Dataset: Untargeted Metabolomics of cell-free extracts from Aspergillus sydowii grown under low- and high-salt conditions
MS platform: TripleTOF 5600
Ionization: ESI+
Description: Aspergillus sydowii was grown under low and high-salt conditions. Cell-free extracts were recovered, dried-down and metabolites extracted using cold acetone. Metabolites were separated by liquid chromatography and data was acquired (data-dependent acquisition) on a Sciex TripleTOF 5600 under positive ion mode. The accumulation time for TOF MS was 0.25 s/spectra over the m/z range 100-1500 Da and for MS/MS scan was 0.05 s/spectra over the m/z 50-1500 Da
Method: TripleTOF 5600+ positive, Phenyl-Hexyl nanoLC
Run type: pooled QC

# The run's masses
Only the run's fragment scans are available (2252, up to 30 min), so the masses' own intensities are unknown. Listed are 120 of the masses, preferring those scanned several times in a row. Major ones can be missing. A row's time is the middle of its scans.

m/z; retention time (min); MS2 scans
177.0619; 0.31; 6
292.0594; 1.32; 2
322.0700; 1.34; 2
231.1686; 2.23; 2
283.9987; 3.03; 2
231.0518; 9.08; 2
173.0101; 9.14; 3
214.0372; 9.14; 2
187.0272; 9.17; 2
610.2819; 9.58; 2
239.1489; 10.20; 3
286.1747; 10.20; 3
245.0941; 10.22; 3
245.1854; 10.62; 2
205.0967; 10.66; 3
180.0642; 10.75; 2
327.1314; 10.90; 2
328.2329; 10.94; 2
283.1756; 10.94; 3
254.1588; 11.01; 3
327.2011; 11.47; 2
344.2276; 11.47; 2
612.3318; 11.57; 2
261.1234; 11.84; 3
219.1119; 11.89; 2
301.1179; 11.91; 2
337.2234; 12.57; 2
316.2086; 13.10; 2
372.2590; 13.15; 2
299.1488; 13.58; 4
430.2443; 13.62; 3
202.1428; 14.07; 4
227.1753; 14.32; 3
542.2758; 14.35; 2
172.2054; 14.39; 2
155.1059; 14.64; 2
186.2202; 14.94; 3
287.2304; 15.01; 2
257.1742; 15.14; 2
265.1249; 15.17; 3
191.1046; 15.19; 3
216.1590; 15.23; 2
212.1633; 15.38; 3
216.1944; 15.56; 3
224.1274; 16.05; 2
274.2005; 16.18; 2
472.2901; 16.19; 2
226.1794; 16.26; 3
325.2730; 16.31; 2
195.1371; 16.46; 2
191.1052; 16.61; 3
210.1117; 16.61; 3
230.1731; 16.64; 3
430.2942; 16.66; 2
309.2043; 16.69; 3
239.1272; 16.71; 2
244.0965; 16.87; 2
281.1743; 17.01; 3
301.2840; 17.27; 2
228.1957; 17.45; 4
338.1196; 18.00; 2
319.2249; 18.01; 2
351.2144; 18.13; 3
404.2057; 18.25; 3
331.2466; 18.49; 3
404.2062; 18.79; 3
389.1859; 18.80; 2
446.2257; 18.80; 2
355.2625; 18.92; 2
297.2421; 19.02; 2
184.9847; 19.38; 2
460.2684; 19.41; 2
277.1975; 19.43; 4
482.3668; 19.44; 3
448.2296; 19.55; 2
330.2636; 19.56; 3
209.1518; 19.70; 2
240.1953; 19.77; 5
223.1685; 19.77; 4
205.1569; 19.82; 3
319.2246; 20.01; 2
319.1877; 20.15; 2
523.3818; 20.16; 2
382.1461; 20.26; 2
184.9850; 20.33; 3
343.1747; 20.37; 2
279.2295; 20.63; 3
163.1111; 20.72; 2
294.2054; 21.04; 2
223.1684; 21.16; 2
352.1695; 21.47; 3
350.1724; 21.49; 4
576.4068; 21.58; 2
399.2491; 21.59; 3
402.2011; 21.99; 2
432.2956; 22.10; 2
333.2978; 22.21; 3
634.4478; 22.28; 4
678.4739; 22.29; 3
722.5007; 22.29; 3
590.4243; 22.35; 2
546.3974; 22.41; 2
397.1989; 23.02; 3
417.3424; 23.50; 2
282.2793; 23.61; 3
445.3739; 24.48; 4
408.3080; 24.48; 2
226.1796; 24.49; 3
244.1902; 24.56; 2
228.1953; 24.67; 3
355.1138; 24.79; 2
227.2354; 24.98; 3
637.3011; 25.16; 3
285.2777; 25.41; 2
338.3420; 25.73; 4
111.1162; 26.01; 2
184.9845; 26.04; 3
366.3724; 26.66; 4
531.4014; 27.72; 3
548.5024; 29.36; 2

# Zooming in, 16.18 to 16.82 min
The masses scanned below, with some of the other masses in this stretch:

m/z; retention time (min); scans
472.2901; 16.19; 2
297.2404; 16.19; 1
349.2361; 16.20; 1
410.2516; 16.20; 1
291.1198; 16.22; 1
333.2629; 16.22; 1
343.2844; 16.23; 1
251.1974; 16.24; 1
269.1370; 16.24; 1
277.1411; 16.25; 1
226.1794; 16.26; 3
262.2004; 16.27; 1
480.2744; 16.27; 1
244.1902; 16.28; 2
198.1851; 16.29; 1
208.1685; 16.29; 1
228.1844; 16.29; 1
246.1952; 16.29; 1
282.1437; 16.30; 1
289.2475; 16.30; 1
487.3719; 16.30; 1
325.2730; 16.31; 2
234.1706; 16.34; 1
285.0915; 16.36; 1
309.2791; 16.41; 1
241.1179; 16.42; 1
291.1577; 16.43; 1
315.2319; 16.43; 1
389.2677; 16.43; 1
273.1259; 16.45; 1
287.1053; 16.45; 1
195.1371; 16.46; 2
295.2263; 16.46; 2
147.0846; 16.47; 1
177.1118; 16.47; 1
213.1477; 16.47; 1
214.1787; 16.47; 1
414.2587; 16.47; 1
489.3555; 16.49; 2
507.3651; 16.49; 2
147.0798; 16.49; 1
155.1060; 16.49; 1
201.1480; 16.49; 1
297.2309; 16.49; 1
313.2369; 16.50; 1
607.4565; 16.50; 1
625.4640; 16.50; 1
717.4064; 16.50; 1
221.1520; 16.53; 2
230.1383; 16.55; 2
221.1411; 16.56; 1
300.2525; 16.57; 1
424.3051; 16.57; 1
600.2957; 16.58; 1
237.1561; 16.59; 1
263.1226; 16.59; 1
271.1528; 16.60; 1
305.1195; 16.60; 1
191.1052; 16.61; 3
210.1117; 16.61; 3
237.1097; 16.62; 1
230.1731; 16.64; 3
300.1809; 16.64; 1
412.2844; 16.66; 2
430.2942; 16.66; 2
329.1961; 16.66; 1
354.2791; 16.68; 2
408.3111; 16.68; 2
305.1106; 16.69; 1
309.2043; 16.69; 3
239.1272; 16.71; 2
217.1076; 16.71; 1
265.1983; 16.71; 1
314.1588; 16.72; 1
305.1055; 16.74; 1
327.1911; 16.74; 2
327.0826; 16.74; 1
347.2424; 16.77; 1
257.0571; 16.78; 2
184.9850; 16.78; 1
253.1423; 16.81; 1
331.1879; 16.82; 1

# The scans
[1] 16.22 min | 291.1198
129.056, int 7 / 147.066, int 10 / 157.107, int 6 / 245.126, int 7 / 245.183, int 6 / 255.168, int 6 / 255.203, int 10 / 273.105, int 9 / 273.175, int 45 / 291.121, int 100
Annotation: Tentative composition C14H20NaO5+. This ion alone may not settle the call.

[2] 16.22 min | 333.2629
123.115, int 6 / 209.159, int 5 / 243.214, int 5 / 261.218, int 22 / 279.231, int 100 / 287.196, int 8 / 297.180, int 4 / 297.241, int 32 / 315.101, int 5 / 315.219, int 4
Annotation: Tentative composition C18H37O5+. This scan alone may not settle the call. Estimated probability 0.90.
Ranked candidates for C18H36O5 [M+H]+: 0.16 Isophloionolic acid, O=C(O)CCCCCCCC(O)C(O)CCCCCCCCO; 0.07 9,10,13-trihydroxystearic acid, CCCCCC(O)CCC(O)C(O)CCCCCCCC(=O)O; 0.05 9,10,14-trihydroxyoctadecanoic acid, CCCCC(O)CCCC(O)C(O)CCCCCCCC(=O)O; 0.03 9,10,12-trihydroxyoctadecanoic acid, CCCCCCC(O)CC(O)C(O)CCCCCCCC(=O)O; 0.03 11,12,13-trihydroxyoctadecanoic acid, CCCCCC(O)C(O)C(O)CCCCCCCCCC(=O)O; 0.66 something else

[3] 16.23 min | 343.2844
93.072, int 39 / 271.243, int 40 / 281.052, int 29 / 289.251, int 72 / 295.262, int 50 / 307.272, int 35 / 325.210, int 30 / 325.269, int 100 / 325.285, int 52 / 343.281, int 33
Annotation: Tentative composition C20H39O4+.

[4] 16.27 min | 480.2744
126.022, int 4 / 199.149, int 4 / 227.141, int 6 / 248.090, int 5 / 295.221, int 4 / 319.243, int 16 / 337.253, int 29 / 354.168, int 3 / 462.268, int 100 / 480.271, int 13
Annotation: Fragment formulas: 462.268 C26H40NO4S+, 337.253 C24H33O+, 248.090 C13H14NO4+. Tentative composition C26H42NO5S+. Estimated probability 0.90. Likely class: Steroids and steroid derivatives.

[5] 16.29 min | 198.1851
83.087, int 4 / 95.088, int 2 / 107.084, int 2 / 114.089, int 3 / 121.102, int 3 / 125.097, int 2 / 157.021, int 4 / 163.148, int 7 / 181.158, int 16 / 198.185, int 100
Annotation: Peaks explained: 181.158 C12H21O+, 163.148 C12H19+, 125.097 C8H13O+, 121.102 C9H13+. Composition C12H24NO+; not identified further. May be an in-source fragment. Estimated probability 0.99.

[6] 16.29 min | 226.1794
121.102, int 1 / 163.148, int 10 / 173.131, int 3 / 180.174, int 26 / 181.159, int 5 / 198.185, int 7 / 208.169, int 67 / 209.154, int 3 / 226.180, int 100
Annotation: Assigned product ions: 208.169 C13H22NO+, 198.185 C12H24NO+, 180.174 C12H22N+, 163.148 C12H19+. Composition C13H24NO2+; not identified further. Estimated probability 0.99.

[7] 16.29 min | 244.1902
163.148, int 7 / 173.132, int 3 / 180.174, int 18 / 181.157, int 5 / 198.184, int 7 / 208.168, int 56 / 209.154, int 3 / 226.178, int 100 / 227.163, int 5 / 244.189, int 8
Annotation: Composition C13H26NO3+; not identified further. Estimated probability 1.00.

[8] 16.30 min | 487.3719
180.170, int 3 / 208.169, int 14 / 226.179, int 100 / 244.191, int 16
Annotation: Composition C26H51N2O6+; not identified further. Estimated probability 0.97.

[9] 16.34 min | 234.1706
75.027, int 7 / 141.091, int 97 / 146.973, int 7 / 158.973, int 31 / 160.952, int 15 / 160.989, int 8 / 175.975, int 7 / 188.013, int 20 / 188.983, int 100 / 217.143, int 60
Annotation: Assigned product ions: 217.143 C11H21O4+, 141.091 C8H13O2+. Ion C11H24NO4+, likely [M+NH4]+ of C11H20O4; structure open.

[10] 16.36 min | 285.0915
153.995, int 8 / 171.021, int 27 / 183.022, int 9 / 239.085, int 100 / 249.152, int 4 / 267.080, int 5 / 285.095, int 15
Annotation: Ion C12H17N2O4S+, likely [M+H]+ of C12H16N2O4S; structure open. Estimated probability 0.99. Likely class: Carboxylic acids and derivatives.
Ranked candidates for C12H16N2O4S [M+H]+: 0.19 CCC(C)C(NC(=O)c1cc(C(N)=O)cs1)C(=O)O; 0.12 3-methyl-2-[(2-nitrophenyl)sulfanylamino]pentanoic acid, CCC(C)C(NSc1ccccc1[N+](=O)[O-])C(=O)O; 0.69 something else

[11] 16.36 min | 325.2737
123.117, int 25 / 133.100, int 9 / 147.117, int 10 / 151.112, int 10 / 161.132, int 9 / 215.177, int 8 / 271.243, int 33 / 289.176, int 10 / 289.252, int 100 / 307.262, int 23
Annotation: Assigned ions: 307.262 C20H35O2+, 289.252 C20H33O+, 271.243 C20H31+, 123.117 C9H15+. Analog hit: aphidicolin | CC1(CO)C(O)CCC2(C)C1CCC1CC3CC12CCC3(O)CO | [M+H-H2O]+ | delta +4.0313 | +H4. Ion formula C20H37O3+. The scaffold is a hypothesis.

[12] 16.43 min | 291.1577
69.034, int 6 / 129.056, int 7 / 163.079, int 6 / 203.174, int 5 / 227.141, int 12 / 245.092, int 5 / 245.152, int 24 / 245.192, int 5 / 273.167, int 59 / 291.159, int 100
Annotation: Assigned product ions: 245.152 C16H21O2+, 69.034 C4H5O+. Tentative composition C17H23O4+.

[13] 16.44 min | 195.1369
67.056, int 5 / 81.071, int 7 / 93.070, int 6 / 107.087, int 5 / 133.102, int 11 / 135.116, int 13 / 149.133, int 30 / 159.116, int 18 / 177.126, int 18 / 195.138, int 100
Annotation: Composition C12H19O2+; not identified further. Estimated probability 1.00.

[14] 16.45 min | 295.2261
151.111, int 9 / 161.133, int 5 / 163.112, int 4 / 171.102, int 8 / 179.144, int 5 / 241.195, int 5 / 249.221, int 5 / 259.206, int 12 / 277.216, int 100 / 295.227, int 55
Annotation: Composition C18H31O3+; not identified further. Estimated probability 0.99. Likely class: Fatty Acyls.

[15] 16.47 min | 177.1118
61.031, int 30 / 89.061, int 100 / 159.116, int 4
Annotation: Composition C8H17O4+; not identified further. Estimated probability 1.00.

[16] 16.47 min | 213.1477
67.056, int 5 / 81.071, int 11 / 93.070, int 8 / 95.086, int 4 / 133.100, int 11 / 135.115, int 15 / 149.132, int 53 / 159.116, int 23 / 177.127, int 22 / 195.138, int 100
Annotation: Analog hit: Loliolide | CC1(C)CC(O)CC2(C)OC(=O)C=C12 | [M+H]+ | delta +16.0313 | +CH4. That gives C12H20O3 ([M+H]+). The link is tentative.

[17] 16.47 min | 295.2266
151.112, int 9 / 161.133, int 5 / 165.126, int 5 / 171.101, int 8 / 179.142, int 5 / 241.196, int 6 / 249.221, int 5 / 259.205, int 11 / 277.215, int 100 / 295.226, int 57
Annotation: Composition C18H31O3+; not identified further. Estimated probability 0.99. Likely class: Fatty Acyls.

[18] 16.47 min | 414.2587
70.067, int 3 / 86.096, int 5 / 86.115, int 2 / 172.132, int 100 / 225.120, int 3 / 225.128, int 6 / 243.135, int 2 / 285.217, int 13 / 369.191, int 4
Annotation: Tentative formulas, best first: C20H36N3O6+ 0.19. Losses from the precursor: C5H7NO3 to 285.217.

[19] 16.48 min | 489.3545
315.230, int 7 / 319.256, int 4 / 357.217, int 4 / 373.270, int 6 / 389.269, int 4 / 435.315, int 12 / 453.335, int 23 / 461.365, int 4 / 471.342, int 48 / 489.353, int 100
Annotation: Tentative formulas, best first: C25H49N2O7+ 0.16. Losses from the precursor: H2O to 471.342, 2 H2O to 453.335.

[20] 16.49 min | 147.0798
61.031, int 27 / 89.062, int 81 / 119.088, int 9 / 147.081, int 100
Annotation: Tentative composition C10H11O+. This ion alone may not settle the call. Much of the strong signal is not assigned to this ion.

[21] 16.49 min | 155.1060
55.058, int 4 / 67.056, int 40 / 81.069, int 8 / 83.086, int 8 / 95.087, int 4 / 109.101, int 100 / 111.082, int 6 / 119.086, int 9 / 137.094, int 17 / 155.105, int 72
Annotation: Ion C9H15O2+, likely [M+H]+ of C9H14O2; structure open. Estimated probability 0.91.

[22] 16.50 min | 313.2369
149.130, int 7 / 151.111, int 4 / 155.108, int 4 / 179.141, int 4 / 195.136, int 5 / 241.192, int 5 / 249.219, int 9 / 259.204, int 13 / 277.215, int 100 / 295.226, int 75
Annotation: Assigned ions: 295.226 C18H31O3+, 277.215 C18H29O2+, 259.204 C18H27O+. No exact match. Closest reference: FA 18:2;O ([M+H]+ 297.2424), shifted by +15.9949 (+O). So [M+H]+ of C18H32O4. The formula is firmer than the structure.

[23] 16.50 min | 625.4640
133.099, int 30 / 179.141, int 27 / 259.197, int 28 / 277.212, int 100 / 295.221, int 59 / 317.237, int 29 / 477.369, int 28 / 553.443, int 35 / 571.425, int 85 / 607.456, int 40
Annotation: Tentative formulas, best first: C35H62N4NaO4+ 0.08. Losses from the precursor: H2O to 607.456.

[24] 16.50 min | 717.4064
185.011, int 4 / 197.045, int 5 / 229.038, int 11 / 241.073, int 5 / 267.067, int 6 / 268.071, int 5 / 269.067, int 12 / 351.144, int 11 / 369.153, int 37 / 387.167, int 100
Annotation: Tentative formulas, best first: C35H62N2O11P+ 0.09.

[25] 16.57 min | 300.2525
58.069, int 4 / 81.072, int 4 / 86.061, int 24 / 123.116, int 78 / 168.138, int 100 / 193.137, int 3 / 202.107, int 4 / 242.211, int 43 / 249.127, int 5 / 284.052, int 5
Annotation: Ion C17H34NO3+, likely [M+H]+ of C17H33NO3; structure open. Estimated probability 0.83.

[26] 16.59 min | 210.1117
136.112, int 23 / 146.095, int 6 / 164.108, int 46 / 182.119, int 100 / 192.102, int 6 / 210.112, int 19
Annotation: Fragments: 192.102 C11H14NO2+, 182.119 C10H16NO2+, 164.108 C10H14NO+, 136.112 C9H14N+. Ion C11H16NO3+, likely [M+H]+ of C11H15NO3; structure open. Estimated probability 0.75.

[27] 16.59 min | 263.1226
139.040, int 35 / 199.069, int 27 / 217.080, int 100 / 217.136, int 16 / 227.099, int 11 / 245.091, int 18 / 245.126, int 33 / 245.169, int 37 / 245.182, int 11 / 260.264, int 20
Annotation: No annotation.

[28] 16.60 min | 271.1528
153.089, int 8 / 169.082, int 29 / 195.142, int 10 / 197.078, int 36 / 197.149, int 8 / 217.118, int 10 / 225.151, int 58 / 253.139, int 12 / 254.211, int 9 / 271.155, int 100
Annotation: Tentative composition C14H23O5+.

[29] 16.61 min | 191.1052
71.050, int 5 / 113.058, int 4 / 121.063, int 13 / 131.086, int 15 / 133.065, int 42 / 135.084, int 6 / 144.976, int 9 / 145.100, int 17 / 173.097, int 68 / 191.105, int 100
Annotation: Assigned ions: 173.097 C12H13O+, 145.100 C11H13+, 133.065 C9H9O+, 131.086 C10H11+, 71.050 C4H7O+. Ion C12H15O2+, likely [M+H]+ of C12H14O2; structure open. Estimated probability 0.94.

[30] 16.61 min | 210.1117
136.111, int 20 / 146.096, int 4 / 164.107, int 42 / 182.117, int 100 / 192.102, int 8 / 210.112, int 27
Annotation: Ion C11H16NO3+, likely [M+H]+ of C11H15NO3; structure open. Estimated probability 0.75.

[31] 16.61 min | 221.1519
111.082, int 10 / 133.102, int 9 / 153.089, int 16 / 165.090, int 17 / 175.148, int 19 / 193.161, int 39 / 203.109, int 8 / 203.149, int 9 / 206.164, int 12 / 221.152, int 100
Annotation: Composition C14H21O2+; not identified further. This scan alone may not settle the call.

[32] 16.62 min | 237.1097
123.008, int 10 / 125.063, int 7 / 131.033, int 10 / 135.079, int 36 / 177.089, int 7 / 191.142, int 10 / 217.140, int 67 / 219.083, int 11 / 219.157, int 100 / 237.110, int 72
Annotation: Tentative composition C13H17O4+. This spectrum alone may not be enough to confirm it.

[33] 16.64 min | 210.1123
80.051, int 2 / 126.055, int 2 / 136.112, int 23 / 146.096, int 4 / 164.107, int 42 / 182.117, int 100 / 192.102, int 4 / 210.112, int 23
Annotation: Ion C11H16NO3+, likely [M+H]+ of C11H15NO3; structure open. Estimated probability 0.93.

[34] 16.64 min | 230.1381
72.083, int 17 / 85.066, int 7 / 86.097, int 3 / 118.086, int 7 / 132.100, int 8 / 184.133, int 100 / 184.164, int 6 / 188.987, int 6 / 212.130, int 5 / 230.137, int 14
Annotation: Ion C11H20NO4+, likely [M+H]+ of C11H19NO4; structure open. Estimated probability 0.99. Likely class: Carboxylic acids and derivatives.

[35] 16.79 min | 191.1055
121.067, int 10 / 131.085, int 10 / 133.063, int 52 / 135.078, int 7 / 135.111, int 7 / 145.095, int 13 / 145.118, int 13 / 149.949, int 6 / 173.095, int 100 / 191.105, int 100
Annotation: Tentative formulas, best first: C12H15O2+ 0.92. If right, neutral C12H14O2, [M+H]+. Assuming C12H15O2+: fragments: 173.095 C12H13O+, 133.063 C9H9O+. Losses from the precursor: H2O to 173.095.

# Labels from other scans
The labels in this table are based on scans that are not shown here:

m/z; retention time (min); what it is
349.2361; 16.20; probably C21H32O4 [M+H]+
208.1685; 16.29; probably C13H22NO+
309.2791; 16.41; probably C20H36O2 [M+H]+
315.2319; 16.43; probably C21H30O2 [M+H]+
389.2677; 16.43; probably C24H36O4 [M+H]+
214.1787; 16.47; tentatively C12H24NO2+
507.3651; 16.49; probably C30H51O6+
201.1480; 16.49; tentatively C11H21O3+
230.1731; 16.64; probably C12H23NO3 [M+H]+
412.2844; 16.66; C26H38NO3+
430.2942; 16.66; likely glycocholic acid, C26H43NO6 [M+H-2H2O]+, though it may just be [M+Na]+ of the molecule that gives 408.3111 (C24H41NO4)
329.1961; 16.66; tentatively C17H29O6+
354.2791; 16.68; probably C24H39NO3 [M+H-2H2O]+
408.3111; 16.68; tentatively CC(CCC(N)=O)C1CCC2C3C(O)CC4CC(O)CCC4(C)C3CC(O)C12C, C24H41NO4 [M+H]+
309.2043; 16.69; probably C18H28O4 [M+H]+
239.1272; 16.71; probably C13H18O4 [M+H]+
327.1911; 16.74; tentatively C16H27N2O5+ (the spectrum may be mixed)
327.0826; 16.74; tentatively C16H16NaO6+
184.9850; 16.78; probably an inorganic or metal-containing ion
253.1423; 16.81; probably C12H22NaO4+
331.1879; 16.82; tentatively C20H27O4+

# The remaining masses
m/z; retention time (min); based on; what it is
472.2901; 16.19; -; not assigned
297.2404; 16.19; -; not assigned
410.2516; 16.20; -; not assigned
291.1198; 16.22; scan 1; tentatively C14H20NaO5+
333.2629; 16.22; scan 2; tentatively C18H37O5+
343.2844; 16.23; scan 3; tentatively C20H39O4+
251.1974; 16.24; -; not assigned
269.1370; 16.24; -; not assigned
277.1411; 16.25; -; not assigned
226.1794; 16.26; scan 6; C13H24NO2+
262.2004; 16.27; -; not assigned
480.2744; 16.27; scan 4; tentatively C26H42NO5S+
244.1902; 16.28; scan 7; C13H26NO3+
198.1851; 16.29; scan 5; C12H24NO+
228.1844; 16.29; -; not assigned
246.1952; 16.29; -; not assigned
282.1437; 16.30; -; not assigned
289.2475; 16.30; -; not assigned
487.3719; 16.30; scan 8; C26H51N2O6+
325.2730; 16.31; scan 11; C20H37O3+
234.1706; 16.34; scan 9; probably C11H20O4 [M+NH4]+
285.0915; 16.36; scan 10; probably C12H16N2O4S [M+H]+
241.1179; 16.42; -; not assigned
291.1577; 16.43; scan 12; tentatively C17H23O4+
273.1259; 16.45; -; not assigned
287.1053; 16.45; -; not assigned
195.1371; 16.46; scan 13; C12H19O2+
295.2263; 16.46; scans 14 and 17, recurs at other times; C18H31O3+ (perhaps background, or a peak's tail)
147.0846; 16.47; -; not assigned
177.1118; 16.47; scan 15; C8H17O4+
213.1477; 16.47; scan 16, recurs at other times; probably C12H20O3 [M+H]+ (perhaps background, or a peak's tail)
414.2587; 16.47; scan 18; not assigned
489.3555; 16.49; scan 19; not assigned
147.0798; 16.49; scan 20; tentatively C10H11O+ (the spectrum may be mixed)
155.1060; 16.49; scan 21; probably C9H14O2 [M+H]+
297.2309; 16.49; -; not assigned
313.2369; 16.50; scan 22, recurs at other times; probably C18H32O4 [M+H]+ (perhaps background, or a peak's tail)
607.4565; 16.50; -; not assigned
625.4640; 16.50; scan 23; not assigned
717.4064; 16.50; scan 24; not assigned
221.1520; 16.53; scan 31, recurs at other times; probably C14H21O2+ (perhaps background, or a peak's tail)
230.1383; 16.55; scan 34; probably C11H19NO4 [M+H]+
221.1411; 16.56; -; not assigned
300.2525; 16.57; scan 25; probably C17H33NO3 [M+H]+
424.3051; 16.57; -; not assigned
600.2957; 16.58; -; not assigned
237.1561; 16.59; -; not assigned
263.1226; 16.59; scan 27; not assigned
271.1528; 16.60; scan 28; tentatively C14H23O5+
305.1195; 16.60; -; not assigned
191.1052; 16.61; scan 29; probably C12H14O2 [M+H]+
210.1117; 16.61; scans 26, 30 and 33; probably C11H15NO3 [M+H]+
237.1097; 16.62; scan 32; tentatively C13H17O4+
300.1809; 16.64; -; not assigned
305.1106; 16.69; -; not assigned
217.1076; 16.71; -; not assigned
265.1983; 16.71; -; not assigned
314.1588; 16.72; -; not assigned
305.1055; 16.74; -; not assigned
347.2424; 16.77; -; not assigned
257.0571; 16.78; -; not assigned